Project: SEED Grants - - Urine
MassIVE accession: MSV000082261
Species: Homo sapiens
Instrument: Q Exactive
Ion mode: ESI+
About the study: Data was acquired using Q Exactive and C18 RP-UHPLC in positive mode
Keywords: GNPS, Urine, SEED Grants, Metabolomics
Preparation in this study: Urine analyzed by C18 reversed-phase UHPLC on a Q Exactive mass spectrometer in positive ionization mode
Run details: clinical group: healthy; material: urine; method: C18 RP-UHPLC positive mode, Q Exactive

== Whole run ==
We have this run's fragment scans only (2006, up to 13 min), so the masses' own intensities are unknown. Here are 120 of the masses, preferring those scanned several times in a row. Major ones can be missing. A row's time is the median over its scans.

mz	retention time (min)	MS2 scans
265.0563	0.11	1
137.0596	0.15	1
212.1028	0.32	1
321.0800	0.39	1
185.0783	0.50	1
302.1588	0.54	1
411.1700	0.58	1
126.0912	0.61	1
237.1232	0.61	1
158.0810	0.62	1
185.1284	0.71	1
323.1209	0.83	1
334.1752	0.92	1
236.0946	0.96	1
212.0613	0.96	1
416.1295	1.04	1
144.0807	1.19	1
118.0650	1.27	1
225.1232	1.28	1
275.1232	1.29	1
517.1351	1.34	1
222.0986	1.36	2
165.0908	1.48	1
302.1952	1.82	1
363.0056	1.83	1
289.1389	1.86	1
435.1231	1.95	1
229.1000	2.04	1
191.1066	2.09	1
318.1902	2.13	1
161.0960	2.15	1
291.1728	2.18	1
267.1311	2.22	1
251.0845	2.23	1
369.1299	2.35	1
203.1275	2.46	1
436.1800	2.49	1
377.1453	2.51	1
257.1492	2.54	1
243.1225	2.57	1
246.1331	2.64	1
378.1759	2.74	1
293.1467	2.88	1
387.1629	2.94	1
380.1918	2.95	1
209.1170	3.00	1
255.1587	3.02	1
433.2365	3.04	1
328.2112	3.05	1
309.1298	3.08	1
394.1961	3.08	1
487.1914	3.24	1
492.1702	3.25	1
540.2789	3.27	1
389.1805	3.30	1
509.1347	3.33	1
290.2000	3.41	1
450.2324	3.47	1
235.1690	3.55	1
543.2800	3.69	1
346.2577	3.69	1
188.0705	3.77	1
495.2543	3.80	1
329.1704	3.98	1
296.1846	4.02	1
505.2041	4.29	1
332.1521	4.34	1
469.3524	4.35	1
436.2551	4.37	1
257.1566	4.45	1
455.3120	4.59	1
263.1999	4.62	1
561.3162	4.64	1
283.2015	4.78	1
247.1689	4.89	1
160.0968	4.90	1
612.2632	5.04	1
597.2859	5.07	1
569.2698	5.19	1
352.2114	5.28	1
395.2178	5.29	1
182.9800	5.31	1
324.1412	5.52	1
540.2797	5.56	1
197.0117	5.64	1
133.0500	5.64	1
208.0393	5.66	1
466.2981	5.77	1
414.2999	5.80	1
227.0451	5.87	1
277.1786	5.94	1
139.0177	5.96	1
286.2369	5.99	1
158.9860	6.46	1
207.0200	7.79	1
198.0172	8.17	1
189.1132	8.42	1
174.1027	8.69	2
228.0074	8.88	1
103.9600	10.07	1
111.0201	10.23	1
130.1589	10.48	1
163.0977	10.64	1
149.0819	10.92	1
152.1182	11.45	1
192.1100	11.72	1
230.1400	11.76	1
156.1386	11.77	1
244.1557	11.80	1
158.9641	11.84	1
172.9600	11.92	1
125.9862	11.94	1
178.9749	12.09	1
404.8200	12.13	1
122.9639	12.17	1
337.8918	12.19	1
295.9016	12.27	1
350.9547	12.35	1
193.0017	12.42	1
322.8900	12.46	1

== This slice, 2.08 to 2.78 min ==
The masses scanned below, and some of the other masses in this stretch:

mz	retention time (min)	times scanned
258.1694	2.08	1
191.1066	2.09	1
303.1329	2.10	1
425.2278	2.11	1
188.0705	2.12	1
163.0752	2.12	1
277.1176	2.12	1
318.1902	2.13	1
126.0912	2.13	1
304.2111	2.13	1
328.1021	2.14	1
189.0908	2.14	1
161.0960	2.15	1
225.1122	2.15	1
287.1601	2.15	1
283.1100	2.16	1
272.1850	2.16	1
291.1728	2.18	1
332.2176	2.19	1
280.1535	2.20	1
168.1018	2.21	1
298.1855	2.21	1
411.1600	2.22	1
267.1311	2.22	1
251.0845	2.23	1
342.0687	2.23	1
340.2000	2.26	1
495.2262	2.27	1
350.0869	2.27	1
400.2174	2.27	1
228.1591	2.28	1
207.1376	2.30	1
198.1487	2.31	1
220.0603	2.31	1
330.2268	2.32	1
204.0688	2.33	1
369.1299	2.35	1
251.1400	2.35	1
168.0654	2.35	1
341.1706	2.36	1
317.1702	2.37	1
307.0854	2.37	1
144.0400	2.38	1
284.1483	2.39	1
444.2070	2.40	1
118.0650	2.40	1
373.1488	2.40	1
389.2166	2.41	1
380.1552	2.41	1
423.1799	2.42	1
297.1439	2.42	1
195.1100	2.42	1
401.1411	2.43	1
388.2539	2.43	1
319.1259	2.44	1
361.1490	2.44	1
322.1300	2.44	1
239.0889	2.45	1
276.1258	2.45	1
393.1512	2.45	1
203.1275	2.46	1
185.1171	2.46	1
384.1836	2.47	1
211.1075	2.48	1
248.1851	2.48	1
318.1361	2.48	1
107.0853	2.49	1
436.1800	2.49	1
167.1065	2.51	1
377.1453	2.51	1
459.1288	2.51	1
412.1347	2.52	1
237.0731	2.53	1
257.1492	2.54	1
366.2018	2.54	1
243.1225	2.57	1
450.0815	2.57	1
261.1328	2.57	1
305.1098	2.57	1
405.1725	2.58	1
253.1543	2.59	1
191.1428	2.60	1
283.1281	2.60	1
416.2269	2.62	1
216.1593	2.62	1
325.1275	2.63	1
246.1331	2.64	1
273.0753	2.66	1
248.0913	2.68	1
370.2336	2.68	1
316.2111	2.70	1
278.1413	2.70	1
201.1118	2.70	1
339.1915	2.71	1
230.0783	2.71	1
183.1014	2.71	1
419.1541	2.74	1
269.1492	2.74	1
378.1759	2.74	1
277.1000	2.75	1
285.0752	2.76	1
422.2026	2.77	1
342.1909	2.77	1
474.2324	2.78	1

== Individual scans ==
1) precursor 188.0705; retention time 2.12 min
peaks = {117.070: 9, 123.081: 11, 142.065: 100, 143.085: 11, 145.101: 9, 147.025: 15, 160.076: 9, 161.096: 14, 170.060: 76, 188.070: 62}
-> The ion is C11H10NO2+. (p = 1.00).
Annotated peaks:
- 117.070 C9H9+ (loss of C2HNO2)
- 142.065 C10H8N+ (loss of CH2O2)
- 160.076 C10H10NO+ (loss of CO)
- 170.060 C11H8NO+ (loss of H2O)
- 188.070 C11H10NO2+ precursor

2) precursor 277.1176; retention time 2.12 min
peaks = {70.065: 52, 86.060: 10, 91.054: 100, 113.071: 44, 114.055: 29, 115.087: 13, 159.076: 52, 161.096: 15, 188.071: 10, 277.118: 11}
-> The ion is C14H17N2O4+. (p = 0.95). Likely class: Carboxylic acids and derivatives.
Annotated peaks:
- 70.065 C4H8N+
- 86.060 C4H8NO+
- 91.054 C7H7+
- 113.071 C5H9N2O+
- 114.055 C5H8NO2+
- 115.087 C5H11N2O+
- 159.076 C6H11N2O3+
- 161.096 C11H13O+
- 188.071 C11H10NO2+ (loss of C3H7NO2)
- 277.118 C14H17N2O4+ precursor

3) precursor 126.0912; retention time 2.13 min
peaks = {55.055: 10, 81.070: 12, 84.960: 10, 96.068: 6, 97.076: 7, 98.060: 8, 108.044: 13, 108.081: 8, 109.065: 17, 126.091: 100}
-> The ion is C7H12NO+. (p = 0.99).
Annotated peaks:
- 55.055 C4H7+ (loss of C3H5NO)
- 81.070 C6H9+ (loss of CH3NO)
- 98.060 C5H8NO+ (loss of C2H4)
- 108.081 C7H10N+ (loss of H2O)
- 109.065 C7H9O+ (loss of NH3)
- 126.091 C7H12NO+ precursor

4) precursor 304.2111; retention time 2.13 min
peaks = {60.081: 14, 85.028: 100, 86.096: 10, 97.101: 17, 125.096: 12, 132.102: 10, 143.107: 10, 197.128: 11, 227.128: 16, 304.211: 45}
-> CAR 8:0;O, C15H29NO5, [M+H]+; acylcarnitine by its class-specific fragments.
Annotated peaks:
- 60.081 C3H10N+
- 85.028 C4H5O2+
- 86.096 C5H12N+
- 97.101 C7H13+
- 125.096 C8H13O+
- 132.102 C6H14NO2+
- 143.107 C8H15O2+
- 227.128 C12H19O4+
- 304.211 C15H30NO5+ precursor

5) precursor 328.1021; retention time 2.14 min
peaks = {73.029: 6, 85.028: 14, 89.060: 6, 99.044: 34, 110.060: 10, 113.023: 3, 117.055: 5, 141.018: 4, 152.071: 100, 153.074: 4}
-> C14H17NO8, [M+H]+: Acetaminophen glucuronide or an isomer (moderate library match). CC(=O)Nc1ccc(OC2OC(C(=O)O)C(O)C(O)C2O)cc1. Compound class: Organic oxygen compounds > Organooxygen compounds.
Annotated peaks:
- 73.029 C3H5O2+
- 85.028 C4H5O2+
- 110.060 C6H8NO+
- 113.023 C5H5O3+
- 141.018 C6H5O4+
- 152.071 C8H10NO2+

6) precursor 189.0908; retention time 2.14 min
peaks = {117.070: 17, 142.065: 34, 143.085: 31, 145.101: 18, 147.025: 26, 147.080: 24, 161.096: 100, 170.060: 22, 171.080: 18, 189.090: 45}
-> The ion is C12H13O2+. (p = 0.99).
Annotated peaks:
- 117.070 C9H9+ (loss of C3H4O2)
- 143.085 C11H11+ (loss of CH2O2)
- 145.101 C11H13+ (loss of CO2)
- 147.080 C10H11O+ (loss of C2H2O)
- 161.096 C11H13O+ (loss of CO)
- 171.080 C12H11O+ (loss of H2O)
- 189.090 C12H13O2+ precursor

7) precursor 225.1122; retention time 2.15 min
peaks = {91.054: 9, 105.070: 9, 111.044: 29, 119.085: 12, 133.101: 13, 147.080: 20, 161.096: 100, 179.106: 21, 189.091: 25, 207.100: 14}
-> The ion is C12H17O4+. (p = 1.00).
Annotated peaks:
- 91.054 C7H7+
- 105.070 C8H9+
- 111.044 C6H7O2+
- 119.085 C9H11+
- 133.101 C10H13+ (loss of C2H4O4)
- 147.080 C10H11O+ (loss of C2H6O3)
- 161.096 C11H13O+ (loss of CH2O2 + H2O)
- 179.106 C11H15O2+ (loss of CH2O2)
- 189.091 C12H13O2+ (loss of 2 H2O)
- 207.100 C12H15O3+ (loss of H2O)

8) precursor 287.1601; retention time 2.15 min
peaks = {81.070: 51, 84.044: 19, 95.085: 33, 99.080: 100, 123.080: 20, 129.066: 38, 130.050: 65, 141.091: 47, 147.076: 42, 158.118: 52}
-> Ion C13H23N2O5+, likely [M+H]+ of C13H22N2O5; structure open. (p = 0.95). Likely class: Carboxylic acids and derivatives.
Annotated peaks:
- 81.070 C6H9+
- 84.044 C4H6NO+
- 95.085 C7H11+
- 99.080 C6H11O+
- 123.080 C8H11O+
- 129.066 C5H9N2O2+
- 130.050 C5H8NO3+
- 141.091 C8H13O2+
- 147.076 C5H11N2O3+
- 158.118 C8H16NO2+

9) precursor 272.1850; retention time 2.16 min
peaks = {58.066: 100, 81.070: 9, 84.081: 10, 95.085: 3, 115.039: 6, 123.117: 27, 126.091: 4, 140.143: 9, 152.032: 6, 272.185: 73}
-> Ion C14H26NO4+, likely [M+H]+ of C14H25NO4; structure open. (p = 0.97). Likely class: Fatty Acyls.
Annotated peaks:
- 58.066 C3H8N+
- 81.070 C6H9+
- 84.081 C5H10N+
- 115.039 C5H7O3+
- 123.117 C9H15+
- 140.143 C9H18N+
- 272.185 C14H26NO4+ precursor
Structure candidates for C14H25NO4 [M+H]+, most likely first:
- COC(=O)CCC(=O)OC1CC(C)(C)NC(C)(C)C1 25%
- CC1(C)CC(OC(=O)CCCC(=O)O)CC(C)(C)N1 23%
- CC(CC(=O)OC1CC(C)(C)NC(C)(C)C1)C(=O)O 4%
- not listed 48%

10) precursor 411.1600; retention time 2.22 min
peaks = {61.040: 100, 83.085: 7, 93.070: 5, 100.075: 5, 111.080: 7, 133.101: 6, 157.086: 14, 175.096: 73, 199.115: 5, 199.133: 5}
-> Fragments with one fitting formula: 157.086 C8H13O3+, 133.101 C10H13+, 111.080 C7H11O+, 83.085 C6H11+.

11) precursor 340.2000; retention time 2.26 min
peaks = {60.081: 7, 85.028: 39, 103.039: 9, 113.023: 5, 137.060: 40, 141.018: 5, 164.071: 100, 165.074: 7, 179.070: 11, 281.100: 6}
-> Fragments with one fitting formula: 103.039 C4H7O3+, 85.028 C4H5O2+, 60.081 C3H10N+. Possible markers: 85.028 (the acylcarnitine marker).

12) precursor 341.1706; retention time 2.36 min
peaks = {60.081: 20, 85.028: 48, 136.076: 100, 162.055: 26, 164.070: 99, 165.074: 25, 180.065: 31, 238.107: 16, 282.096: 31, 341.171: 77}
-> Ion formula probably C16H25N2O6+. (p = 0.66).
Annotated peaks:
- 60.081 C3H10N+
- 85.028 C4H5O2+
- 136.076 C8H10NO+
- 162.055 C9H8NO2+
- 164.070 C9H10NO2+
- 180.065 C9H10NO3+
- 238.107 C12H16NO4+
- 282.096 C13H16NO6+ (loss of C3H9N)
- 341.171 C16H25N2O6+ precursor

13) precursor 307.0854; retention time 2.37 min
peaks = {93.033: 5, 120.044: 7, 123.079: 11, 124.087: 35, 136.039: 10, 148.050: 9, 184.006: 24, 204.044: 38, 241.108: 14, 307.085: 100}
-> Likely Cc1cc(C)nc(NS(=O)(=O)c2ccc(NC=O)cc2)n1 (C13H14N4O3S, [M+H]+). (p = 0.73). Likely class: Benzene and substituted derivatives.
Annotated peaks:
- 93.033 C6H5O+
- 120.044 C7H6NO+ (*c1ccc(NC=O)cc1)
- 123.079 C6H9N3+•
- 124.087 C6H10N3+ (*Nc1nc(C)cc(C)n1)
- 136.039 C7H6NO2+
- 148.050 C7H6N3O+
- 184.006 C7H6NO3S+ (*S(=O)(=O)c1ccc(NC=O)cc1)
- 204.044 C6H10N3O3S+
- 241.108 C13H13N4O+ (loss of H2O2S)
- 307.085 C13H15N4O3S+ precursor
Structure candidates for C13H14N4O3S [M+H]+, most likely first:
- Cc1cc(C)nc(NS(=O)(=O)c2ccc(NC=O)cc2)n1 73%
- not listed 27%

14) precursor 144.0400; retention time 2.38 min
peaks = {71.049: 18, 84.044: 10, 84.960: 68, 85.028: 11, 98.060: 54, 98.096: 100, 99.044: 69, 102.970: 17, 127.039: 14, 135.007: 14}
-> Fragments with one fitting formula: 99.044 C5H7O2+, 85.028 C4H5O2+, 71.049 C4H7O+.

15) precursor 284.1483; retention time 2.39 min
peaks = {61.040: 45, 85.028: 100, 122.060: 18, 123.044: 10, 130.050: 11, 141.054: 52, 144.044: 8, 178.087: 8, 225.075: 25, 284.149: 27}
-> Ion formula probably C14H22NO5+. This spectrum alone may not be enough to confirm it. (p = 0.64).
Annotated peaks:
- 85.028 C4H5O2+
- 122.060 C7H8NO+
- 123.044 C7H7O2+
- 130.050 C5H8NO3+
- 141.054 C7H9O3+
- 144.044 C9H6NO+
- 178.087 C10H12NO2+
- 225.075 C11H13O5+ (loss of C3H9N)
- 284.149 C14H22NO5+ precursor

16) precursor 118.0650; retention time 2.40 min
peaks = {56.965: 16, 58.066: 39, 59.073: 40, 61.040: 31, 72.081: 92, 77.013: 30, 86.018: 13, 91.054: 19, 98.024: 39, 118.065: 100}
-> Ion formula probably C8H8N+.

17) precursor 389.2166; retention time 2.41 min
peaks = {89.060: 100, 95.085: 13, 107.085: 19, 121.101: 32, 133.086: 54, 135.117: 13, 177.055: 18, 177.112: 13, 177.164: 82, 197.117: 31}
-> Ion C19H33O8+, likely [M+H]+ of C19H32O8; structure open. (p = 0.90).
Annotated peaks:
- 89.060 C4H9O2+
- 95.085 C7H11+
- 107.085 C8H11+
- 121.101 C9H13+
- 133.086 C6H13O3+
- 135.117 C10H15+
- 177.055 C10H9O3+
- 177.112 C8H17O4+
- 177.164 C13H21+
- 197.117 C11H17O3+

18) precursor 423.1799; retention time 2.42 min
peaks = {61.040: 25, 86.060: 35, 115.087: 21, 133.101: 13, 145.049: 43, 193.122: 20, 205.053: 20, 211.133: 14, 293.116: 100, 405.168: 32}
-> [M+H]+ of C17H30N2O8S; best candidate, uncertain: CC(C)(CO)C(O)C(=O)NCCC(=O)NCCSC(=O)CC(O)CCC(=O)O. (p = 0.64).
Annotated peaks:
- 86.060 C4H8NO+
- 115.087 C5H11N2O+
- 133.101 C10H13+
- 145.049 C6H9O4+
- 193.122 C12H17O2+
- 205.053 C8H13O4S+
- 211.133 C12H19O3+
- 293.116 C11H21N2O5S+
- 405.168 C17H29N2O7S+ (loss of H2O)
Structure candidates for C17H30N2O8S [M+H]+, most likely first:
- CC(C)(CO)C(O)C(=O)NCCC(=O)NCCSC(=O)CC(O)CCC(=O)O 64%
- not listed 36%

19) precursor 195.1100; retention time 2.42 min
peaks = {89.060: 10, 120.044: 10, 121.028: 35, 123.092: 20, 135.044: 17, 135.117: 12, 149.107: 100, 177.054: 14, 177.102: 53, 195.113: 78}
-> Ion C10H15N2O2+, likely [M+H]+ of C10H14N2O2; structure open. (p = 0.89).
Annotated peaks:
- 120.044 C7H6NO+ (loss of C3H9NO)
- 121.028 C7H5O2+ (loss of C3H10N2)
- 123.092 C7H11N2+ (loss of C3H4O2)
- 135.044 C8H7O2+ (loss of C2H8N2)
- 149.107 C9H13N2+ (loss of CH2O2)
- 177.102 C10H13N2O+ (loss of H2O)
- 195.113 C10H15N2O2+ precursor

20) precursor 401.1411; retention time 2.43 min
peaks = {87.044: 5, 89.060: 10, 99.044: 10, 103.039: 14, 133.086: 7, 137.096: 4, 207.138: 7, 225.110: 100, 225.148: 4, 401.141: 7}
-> Ion formula probably C16H26NaO10+. (p = 0.56).
Annotated peaks:
- 87.044 C4H7O2+
- 89.060 C4H9O2+
- 99.044 C5H7O2+
- 103.039 C4H7O3+
- 133.086 C6H13O3+
- 137.096 C9H13O+
- 207.138 C13H19O2+
- 225.110 C10H18NaO4+
- 225.148 C13H21O3+
- 401.141 C16H26NaO10+ precursor

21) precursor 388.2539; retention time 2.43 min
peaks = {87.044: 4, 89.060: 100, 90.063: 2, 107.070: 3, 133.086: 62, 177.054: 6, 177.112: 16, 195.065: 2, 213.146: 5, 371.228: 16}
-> Likely Octaethylene glycol, OCCOCCOCCOCCOCCOCCOCCOCCO (C16H34O9, [M+NH4]+). (p = 0.89). Likely class: Organooxygen compounds.
Annotated peaks:
- 87.044 C4H7O2+
- 89.060 C4H9O2+ (*CCOCCO)
- 133.086 C6H13O3+ (*CCOCCOCCO)
- 177.054 C10H9O3+
- 177.112 C8H17O4+ (*CCOCCOCCOCCO)
- 371.228 C16H35O9+ (loss of NH3)
Structure candidates for C16H34O9 [M+NH4]+, most likely first:
- Octaethylene glycol, OCCOCCOCCOCCOCCOCCOCCOCCO 89%
- not listed 11%

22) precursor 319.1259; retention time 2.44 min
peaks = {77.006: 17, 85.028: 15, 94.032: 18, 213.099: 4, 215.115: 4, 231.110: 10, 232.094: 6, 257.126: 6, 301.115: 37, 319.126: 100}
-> Ion C14H20N2NaO5+, likely [M+Na]+ of C14H20N2O5; structure open. (p = 0.86).
Annotated peaks:
- 85.028 C4H5O2+
- 213.099 C11H14N2NaO+
- 215.115 C11H16N2NaO+
- 231.110 C11H16N2NaO2+ (loss of C3H4O3)
- 232.094 C11H15NNaO3+ (loss of C3H5NO2)
- 257.126 C13H18N2NaO2+ (loss of CH2O3)
- 301.115 C14H18N2NaO4+ (loss of H2O)
- 319.126 C14H20N2NaO5+ precursor
Structure candidates for C14H20N2O5 [M+Na]+, most likely first:
- CC(=O)NC(CCCCn1c(C=O)ccc1CO)C(=O)O (in silico) 13%
- CC=CC1CC(C(=O)O)N2C(=O)CC(O)C(NC(C)=O)C12 10%
- not listed 77%

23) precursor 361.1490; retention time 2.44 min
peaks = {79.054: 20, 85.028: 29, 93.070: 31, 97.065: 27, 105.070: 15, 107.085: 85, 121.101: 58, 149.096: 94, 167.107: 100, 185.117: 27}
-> Ion formula probably C16H25O9+. (p = 0.77).
Annotated peaks:
- 79.054 C6H7+
- 85.028 C4H5O2+
- 93.070 C7H9+
- 97.065 C6H9O+
- 105.070 C8H9+
- 107.085 C8H11+
- 121.101 C9H13+
- 149.096 C10H13O+
- 167.107 C10H15O2+
- 185.117 C10H17O3+

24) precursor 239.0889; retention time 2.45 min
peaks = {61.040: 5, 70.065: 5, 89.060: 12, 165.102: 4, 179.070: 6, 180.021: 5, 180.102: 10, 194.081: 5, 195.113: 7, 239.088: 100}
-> Fragments with one fitting formula: 89.060 C4H9O2+, 70.065 C4H8N+. Possible markers: 89.060 (polyethylene glycol unit), 70.065 (proline immonium).

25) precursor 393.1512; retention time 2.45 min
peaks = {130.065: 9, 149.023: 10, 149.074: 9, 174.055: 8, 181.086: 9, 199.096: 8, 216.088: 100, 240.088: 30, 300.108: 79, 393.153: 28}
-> [M+H]+ of C16H20N6O6; best candidate, uncertain: COC(=O)NC(C(=O)OC)C(O)Cc1c(C)nc2n(C)c3nc[nH]c3c(=O)n12. This scan alone may not settle the call. (p = 0.61).
Annotated peaks:
- 130.065 C9H8N+
- 149.023 C8H5O3+
- 174.055 C10H8NO2+
- 181.086 C10H13O3+
- 199.096 C10H15O4+
- 216.088 C10H10N5O+
- 300.108 C14H14N5O3+ (loss of C2H7NO3)
- 393.153 C16H21N6O6+ precursor
Structure candidates for C16H20N6O6 [M+H]+, most likely first:
- COC(=O)NC(C(=O)OC)C(O)Cc1c(C)nc2n(C)c3nc[nH]c3c(=O)n12 61%
- not listed 39%

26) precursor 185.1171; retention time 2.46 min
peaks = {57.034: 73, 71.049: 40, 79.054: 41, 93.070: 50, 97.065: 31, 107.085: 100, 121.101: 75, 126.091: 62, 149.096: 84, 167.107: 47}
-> Ion C10H17O3+, likely [M+H]+ of C10H16O3; structure open. (p = 0.78).
Annotated peaks:
- 57.034 C3H5O+
- 71.049 C4H7O+
- 79.054 C6H7+
- 93.070 C7H9+ (loss of C3H8O3)
- 97.065 C6H9O+ (loss of C4H8O2)
- 107.085 C8H11+ (loss of C2H6O3)
- 121.101 C9H13+ (loss of CH2O2 + H2O)
- 149.096 C10H13O+ (loss of 2 H2O)
- 167.107 C10H15O2+ (loss of H2O)

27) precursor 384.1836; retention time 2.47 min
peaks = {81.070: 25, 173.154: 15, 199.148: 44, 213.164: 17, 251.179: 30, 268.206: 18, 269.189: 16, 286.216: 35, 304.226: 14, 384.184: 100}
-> Ion C19H30NO5S+, likely [M+H]+ of C19H29NO5S; structure open. (p = 0.84). Likely class: Steroids and steroid derivatives.
Annotated peaks:
- 81.070 C6H9+
- 173.154 C10H21O2+
- 199.148 C15H19+
- 213.164 C16H21+
- 286.216 C19H28NO+ (loss of H2O4S)
- 304.226 C19H30NO2+ (loss of SO3)
- 384.184 C19H30NO5S+ precursor

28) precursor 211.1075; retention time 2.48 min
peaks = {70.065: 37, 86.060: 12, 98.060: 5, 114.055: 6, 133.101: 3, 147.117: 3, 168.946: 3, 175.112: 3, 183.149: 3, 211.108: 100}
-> Ion C10H15N2O3+, likely [M+H]+ of C10H14N2O3; structure open. (p = 0.82). Likely class: Carboxylic acids and derivatives.
Annotated peaks:
- 70.065 C4H8N+
- 86.060 C4H8NO+
- 98.060 C5H8NO+
- 114.055 C5H8NO2+ (loss of C5H7NO)
- 211.108 C10H15N2O3+ precursor
Structure candidates for C10H14N2O3 [M+H]+, most likely first:
- Cyclic-Pro-hyp, O=C1C2CC(O)CN2C(=O)C2CCCN12 38%
- not listed 62%

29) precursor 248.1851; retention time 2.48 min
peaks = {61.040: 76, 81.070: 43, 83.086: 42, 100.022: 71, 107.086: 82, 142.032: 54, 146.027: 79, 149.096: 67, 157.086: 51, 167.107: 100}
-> Ion C12H26NO4+, likely [M+H]+ of C12H25NO4; structure open. This scan alone may not settle the call. (p = 0.82).
Annotated peaks:
- 81.070 C6H9+
- 83.086 C6H11+
- 107.086 C8H11+
- 149.096 C10H13O+
- 167.107 C10H15O2+

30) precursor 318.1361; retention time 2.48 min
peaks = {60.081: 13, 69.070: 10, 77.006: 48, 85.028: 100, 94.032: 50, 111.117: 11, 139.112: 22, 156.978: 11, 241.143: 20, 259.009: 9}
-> Formula candidates: C14H24NO5S+ 0.48. Fragments with one fitting formula: 111.117 C8H15+, 85.028 C4H5O2+, 69.070 C5H9+, 60.081 C3H10N+. Possible markers: 85.028 (the acylcarnitine marker).

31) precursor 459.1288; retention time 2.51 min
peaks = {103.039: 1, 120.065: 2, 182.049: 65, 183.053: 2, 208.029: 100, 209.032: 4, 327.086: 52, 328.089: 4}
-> Likely CSc1nc(NC(=O)NC(C(=O)O)C(C)O)c2ncn(C3OC(CO)C(O)C3O)c2n1 (C16H22N6O8S, [M+H]+). (p = 0.74). Likely class: Purine nucleosides.
Annotated peaks:
- 182.049 C6H8N5S+
- 208.029 C7H6N5OS+
- 327.086 C11H15N6O4S+ (*n1cnc2c(NC(=O)NC(C(=O)O)C(C)O)nc(SC)nc21)
Structure candidates for C16H22N6O8S [M+H]+, most likely first:
- CSc1nc(NC(=O)NC(C(=O)O)C(C)O)c2ncn(C3OC(CO)C(O)C3O)c2n1 74%
- not listed 26%

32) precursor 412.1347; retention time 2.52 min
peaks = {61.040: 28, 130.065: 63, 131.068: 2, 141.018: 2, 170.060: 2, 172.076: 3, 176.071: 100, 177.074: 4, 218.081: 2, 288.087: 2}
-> Formula candidates: C17H22N3O9+ 0.84; C18H26N3O4S2+ 0.15. The first would be C17H21N3O9 as [M+H]+. Under C17H22N3O9+: peaks explained: 176.071 C10H10NO2+, 130.065 C9H8N+.

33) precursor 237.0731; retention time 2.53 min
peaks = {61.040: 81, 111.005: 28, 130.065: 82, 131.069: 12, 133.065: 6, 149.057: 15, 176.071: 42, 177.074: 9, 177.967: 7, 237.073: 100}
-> Ion formula probably C10H14NaO5+. Some main peaks are unassigned, so the spectrum may be mixed.

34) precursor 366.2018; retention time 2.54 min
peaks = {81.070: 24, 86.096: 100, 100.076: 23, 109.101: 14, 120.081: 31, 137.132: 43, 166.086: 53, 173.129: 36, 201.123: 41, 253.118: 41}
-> Tentatively Leu-Ser-Phe, CC(C)CC(N)C(=O)NC(CO)C(=O)NC(Cc1ccccc1)C(=O)O or a related isomer (C18H27N3O5, [M+H]+). (p = 0.51). Likely class: Polypeptides.
Annotated peaks:
- 81.070 C6H9+
- 86.096 C5H12N+
- 100.076 C5H10NO+
- 109.101 C8H13+
- 120.081 C8H10N+
- 137.132 C10H17+
- 166.086 C9H12NO2+
- 173.129 C8H17N2O2+
- 201.123 C9H17N2O3+
- 253.118 C12H17N2O4+

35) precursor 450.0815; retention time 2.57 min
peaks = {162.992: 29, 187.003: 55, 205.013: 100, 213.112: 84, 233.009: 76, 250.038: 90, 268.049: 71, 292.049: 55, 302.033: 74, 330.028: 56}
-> Unknown.

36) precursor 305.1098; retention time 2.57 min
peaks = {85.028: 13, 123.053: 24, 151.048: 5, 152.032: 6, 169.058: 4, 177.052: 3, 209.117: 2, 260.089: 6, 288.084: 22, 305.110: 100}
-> Ion C13H18N2NaO5+, likely [M+Na]+ of C13H18N2O5; structure open. (p = 0.75). Likely class: Carboxylic acids and derivatives.
Annotated peaks:
- 85.028 C4H5O2+
- 123.053 C4H8N2NaO+
- 151.048 C5H8N2NaO2+
- 152.032 C5H7NNaO3+
- 169.058 C5H10N2NaO3+
- 177.052 C8H10NaO3+
- 209.117 C12H17O3+ (loss of CHN2NaO2)
- 260.089 C12H15NNaO4+ (loss of CH3NO)
- 288.084 C13H15NNaO5+ (loss of NH3)
- 305.110 C13H18N2NaO5+ precursor

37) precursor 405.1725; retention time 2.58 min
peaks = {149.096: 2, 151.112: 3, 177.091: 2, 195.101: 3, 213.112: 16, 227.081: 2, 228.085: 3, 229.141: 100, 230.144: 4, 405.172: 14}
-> Ion formula probably C16H30NaO10+. (p = 0.53).
Annotated peaks:
- 213.112 C11H17O4+
- 229.141 C10H22NaO4+
- 405.172 C16H30NaO10+ precursor

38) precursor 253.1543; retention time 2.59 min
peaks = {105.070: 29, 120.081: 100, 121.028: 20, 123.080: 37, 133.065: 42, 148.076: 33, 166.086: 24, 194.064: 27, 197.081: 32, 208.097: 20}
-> Ion formula probably C13H21N2O3+. (p = 0.57).
Annotated peaks:
- 105.070 C8H9+
- 120.081 C8H10N+
- 121.028 C7H5O2+
- 123.080 C8H11O+
- 133.065 C9H9O+
- 148.076 C9H10NO+
- 166.086 C9H12NO2+ (loss of C4H9NO)
- 208.097 C11H14NO3+ (loss of C2H7N)

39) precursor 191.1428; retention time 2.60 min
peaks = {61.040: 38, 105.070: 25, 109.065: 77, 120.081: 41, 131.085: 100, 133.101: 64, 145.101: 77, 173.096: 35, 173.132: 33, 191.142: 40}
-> Formula candidates: C13H19O+ 0.85. Under C13H19O+: fragment formulas: 173.132 C13H17+, 145.101 C11H13+, 133.101 C10H13+, 131.085 C10H11+, 109.065 C7H9O+, 105.070 C8H9+. Precursor loses H2O to 173.132, C2H6O to 145.101.

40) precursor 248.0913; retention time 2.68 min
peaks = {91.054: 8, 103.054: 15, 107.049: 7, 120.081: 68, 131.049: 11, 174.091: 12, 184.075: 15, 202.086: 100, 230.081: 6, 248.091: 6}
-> [M+H-H2O]+ of C13H15NO5; best candidate, uncertain: N-succinyl-phenylalanine, O=C(O)CCC(=O)NC(Cc1ccccc1)C(=O)O. (p = 0.51).
Annotated peaks:
- 91.054 C7H7+
- 103.054 C8H7+
- 107.049 C7H7O+
- 120.081 C8H10N+
- 131.049 C9H7O+
- 174.091 C11H12NO+ (loss of C2H2O3)
- 184.075 C12H10NO+ (loss of CH2O2 + H2O)
- 202.086 C12H12NO2+ (loss of CH2O2)
- 230.081 C13H12NO3+ (loss of H2O)
- 248.091 C13H14NO4+ precursor
Structure candidates, most likely first:
- N-succinyl-phenylalanine, O=C(O)CCC(=O)NC(Cc1ccccc1)C(=O)O as [M+H-H2O]+ 51%
- 2-(2,5-dioxopyrrolidin-1-yl)-3-phenylpropanoic acid, O=C(O)C(Cc1ccccc1)N1C(=O)CCC1=O as [M+H]+ 10%
- not listed 39%

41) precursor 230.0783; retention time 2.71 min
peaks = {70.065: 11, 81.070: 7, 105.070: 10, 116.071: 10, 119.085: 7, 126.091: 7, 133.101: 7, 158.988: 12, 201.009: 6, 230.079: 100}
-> Ion C11H13NNaO3+, likely [M+Na]+ of C11H13NO3; structure open. This ion alone may not settle the call. (p = 0.82).
Annotated peaks:
- 70.065 C4H8N+
- 81.070 C6H9+
- 105.070 C8H9+
- 116.071 C5H10NO2+
- 119.085 C9H11+
- 126.091 C7H12NO+
- 133.101 C10H13+ (loss of CNNaO3)
- 230.079 C11H13NNaO3+ precursor

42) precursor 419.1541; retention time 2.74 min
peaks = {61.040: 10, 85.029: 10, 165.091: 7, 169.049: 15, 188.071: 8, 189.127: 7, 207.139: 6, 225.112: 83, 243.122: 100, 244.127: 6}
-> Ion C18H27O11+, likely [M+H]+ of C18H26O11; structure open. (p = 0.82).
Annotated peaks:
- 85.029 C4H5O2+
- 165.091 C10H13O2+
- 169.049 C8H9O4+
- 189.127 C13H17O+
- 207.139 C13H19O2+
- 225.112 C12H17O4+
- 243.122 C12H19O5+

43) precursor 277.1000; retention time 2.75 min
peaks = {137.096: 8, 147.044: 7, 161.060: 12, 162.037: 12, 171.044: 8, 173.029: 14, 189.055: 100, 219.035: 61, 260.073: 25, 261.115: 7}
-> Precursor loses NH3 to 260.073. Fragments with one fitting formula: 137.096 C9H13O+.

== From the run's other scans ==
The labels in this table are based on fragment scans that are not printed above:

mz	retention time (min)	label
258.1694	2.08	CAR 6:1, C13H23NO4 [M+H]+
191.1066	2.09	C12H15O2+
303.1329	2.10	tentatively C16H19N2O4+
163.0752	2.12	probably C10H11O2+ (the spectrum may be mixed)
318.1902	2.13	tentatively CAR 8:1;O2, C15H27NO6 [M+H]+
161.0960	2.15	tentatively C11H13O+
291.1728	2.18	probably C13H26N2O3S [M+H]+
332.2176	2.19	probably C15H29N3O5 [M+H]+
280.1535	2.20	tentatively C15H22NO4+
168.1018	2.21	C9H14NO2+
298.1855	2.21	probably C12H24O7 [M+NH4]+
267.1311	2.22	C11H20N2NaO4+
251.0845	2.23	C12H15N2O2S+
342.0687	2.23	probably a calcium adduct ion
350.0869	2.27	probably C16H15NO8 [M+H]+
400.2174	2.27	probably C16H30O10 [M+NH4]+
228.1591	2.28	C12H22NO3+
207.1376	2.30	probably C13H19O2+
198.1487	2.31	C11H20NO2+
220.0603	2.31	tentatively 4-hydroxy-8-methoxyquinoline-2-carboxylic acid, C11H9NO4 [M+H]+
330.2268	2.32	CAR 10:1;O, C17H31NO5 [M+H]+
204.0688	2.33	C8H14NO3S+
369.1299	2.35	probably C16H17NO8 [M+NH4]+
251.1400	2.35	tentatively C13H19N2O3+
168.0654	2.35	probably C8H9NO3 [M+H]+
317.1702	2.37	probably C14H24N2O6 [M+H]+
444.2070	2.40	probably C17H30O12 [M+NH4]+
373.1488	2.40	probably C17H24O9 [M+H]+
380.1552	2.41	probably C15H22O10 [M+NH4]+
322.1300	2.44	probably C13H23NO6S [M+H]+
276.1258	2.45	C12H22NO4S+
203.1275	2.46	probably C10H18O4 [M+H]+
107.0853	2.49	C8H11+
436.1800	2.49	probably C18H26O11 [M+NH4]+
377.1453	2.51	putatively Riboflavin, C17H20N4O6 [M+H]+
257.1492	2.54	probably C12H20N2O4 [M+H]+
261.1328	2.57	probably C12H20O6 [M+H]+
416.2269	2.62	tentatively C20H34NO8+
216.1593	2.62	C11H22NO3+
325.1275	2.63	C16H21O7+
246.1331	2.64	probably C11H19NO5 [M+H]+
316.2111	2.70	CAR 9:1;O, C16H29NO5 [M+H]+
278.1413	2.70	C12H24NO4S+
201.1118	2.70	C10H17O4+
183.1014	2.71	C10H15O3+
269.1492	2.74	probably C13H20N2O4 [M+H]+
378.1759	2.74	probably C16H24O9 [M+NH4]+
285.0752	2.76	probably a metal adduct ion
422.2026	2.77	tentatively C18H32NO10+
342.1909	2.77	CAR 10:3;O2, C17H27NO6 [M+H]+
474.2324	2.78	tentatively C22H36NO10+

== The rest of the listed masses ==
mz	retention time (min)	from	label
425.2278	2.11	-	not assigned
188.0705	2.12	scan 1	C11H10NO2+
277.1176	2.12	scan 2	C14H17N2O4+
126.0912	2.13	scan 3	C7H12NO+
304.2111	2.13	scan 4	CAR 8:0;O, C15H29NO5 [M+H]+
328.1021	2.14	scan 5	tentatively Acetaminophen glucuronide or an isomer, C14H17NO8 [M+H]+
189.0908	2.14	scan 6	C12H13O2+
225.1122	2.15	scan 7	C12H17O4+
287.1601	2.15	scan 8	probably C13H22N2O5 [M+H]+
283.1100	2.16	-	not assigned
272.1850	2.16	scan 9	probably C14H25NO4 [M+H]+
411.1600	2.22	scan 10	not assigned
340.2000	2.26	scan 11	not assigned
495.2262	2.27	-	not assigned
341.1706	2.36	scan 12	tentatively C16H25N2O6+
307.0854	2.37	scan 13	likely Cc1cc(C)nc(NS(=O)(=O)c2ccc(NC=O)cc2)n1, C13H14N4O3S [M+H]+
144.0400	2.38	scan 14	not assigned
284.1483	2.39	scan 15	tentatively C14H22NO5+
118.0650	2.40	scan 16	tentatively C8H8N+
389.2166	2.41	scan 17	probably C19H32O8 [M+H]+
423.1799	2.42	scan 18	tentatively CC(C)(CO)C(O)C(=O)NCCC(=O)NCCSC(=O)CC(O)CCC(=O)O, C17H30N2O8S [M+H]+
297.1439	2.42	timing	probably [M+H]+ of the molecule that gives 319.1259 (C14H20N2O5)
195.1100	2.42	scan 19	probably C10H14N2O2 [M+H]+
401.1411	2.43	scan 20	tentatively C16H26NaO10+
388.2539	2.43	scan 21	likely Octaethylene glycol, C16H34O9 [M+NH4]+, usually a lab contaminant
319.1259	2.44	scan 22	probably C14H20N2O5 [M+Na]+
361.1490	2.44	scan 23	tentatively C16H25O9+
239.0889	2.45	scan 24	not assigned
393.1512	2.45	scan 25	tentatively COC(=O)NC(C(=O)OC)C(O)Cc1c(C)nc2n(C)c3nc[nH]c3c(=O)n12, C16H20N6O6 [M+H]+
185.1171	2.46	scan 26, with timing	probably [M+H-H2O]+ of the molecule that gives 203.1275 (C10H18O4)
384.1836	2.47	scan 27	probably C19H29NO5S [M+H]+
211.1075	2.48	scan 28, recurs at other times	probably C10H14N2O3 [M+H]+ (perhaps background, or a peak's tail)
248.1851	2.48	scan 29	probably C12H25NO4 [M+H]+
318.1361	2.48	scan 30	not assigned
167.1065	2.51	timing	probably [M+H-2H2O]+ of the molecule that gives 203.1275 (C10H18O4)
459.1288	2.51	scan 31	likely CSc1nc(NC(=O)NC(C(=O)O)C(C)O)c2ncn(C3OC(CO)C(O)C3O)c2n1, C16H22N6O8S [M+H]+
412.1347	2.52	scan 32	not assigned
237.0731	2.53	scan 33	tentatively C10H14NaO5+ (the spectrum may be mixed)
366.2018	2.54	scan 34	tentatively Leu-Ser-Phe or an isomer, C18H27N3O5 [M+H]+
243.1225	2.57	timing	probably [M+H-H2O]+ of the molecule that gives 261.1328 (C12H20O6)
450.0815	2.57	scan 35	not assigned
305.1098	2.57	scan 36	probably C13H18N2O5 [M+Na]+
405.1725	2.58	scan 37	tentatively C16H30NaO10+
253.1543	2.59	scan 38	tentatively C13H21N2O3+
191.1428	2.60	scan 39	not assigned
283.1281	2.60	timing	probably [M+H]+ of the molecule that gives 305.1098 (C13H18N2O5)
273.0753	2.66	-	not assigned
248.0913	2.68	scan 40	tentatively N-succinyl-phenylalanine, C13H15NO5 [M+H-H2O]+
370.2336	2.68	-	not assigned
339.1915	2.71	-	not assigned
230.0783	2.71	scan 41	probably C11H13NO3 [M+Na]+
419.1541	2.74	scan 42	probably C18H26O11 [M+H]+
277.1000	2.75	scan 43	not assigned

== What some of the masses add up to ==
- At 2.44 min, 2 masses probably come from one molecule, C14H20N2O5: 319.1259 [M+Na]+ and 297.1439 [M+H]+.
- At 2.46 min, 3 masses probably come from one molecule, C10H18O4: 203.1275 [M+H]+, 185.1171 [M+H-H2O]+ and 167.1065 [M+H-2H2O]+.
- At 2.57 min, 2 masses probably come from one molecule, C12H20O6: 261.1328 [M+H]+ and 243.1225 [M+H-H2O]+.
- At 2.57 min, 2 masses probably come from one molecule, C13H18N2O5: 305.1098 [M+Na]+ and 283.1281 [M+H]+.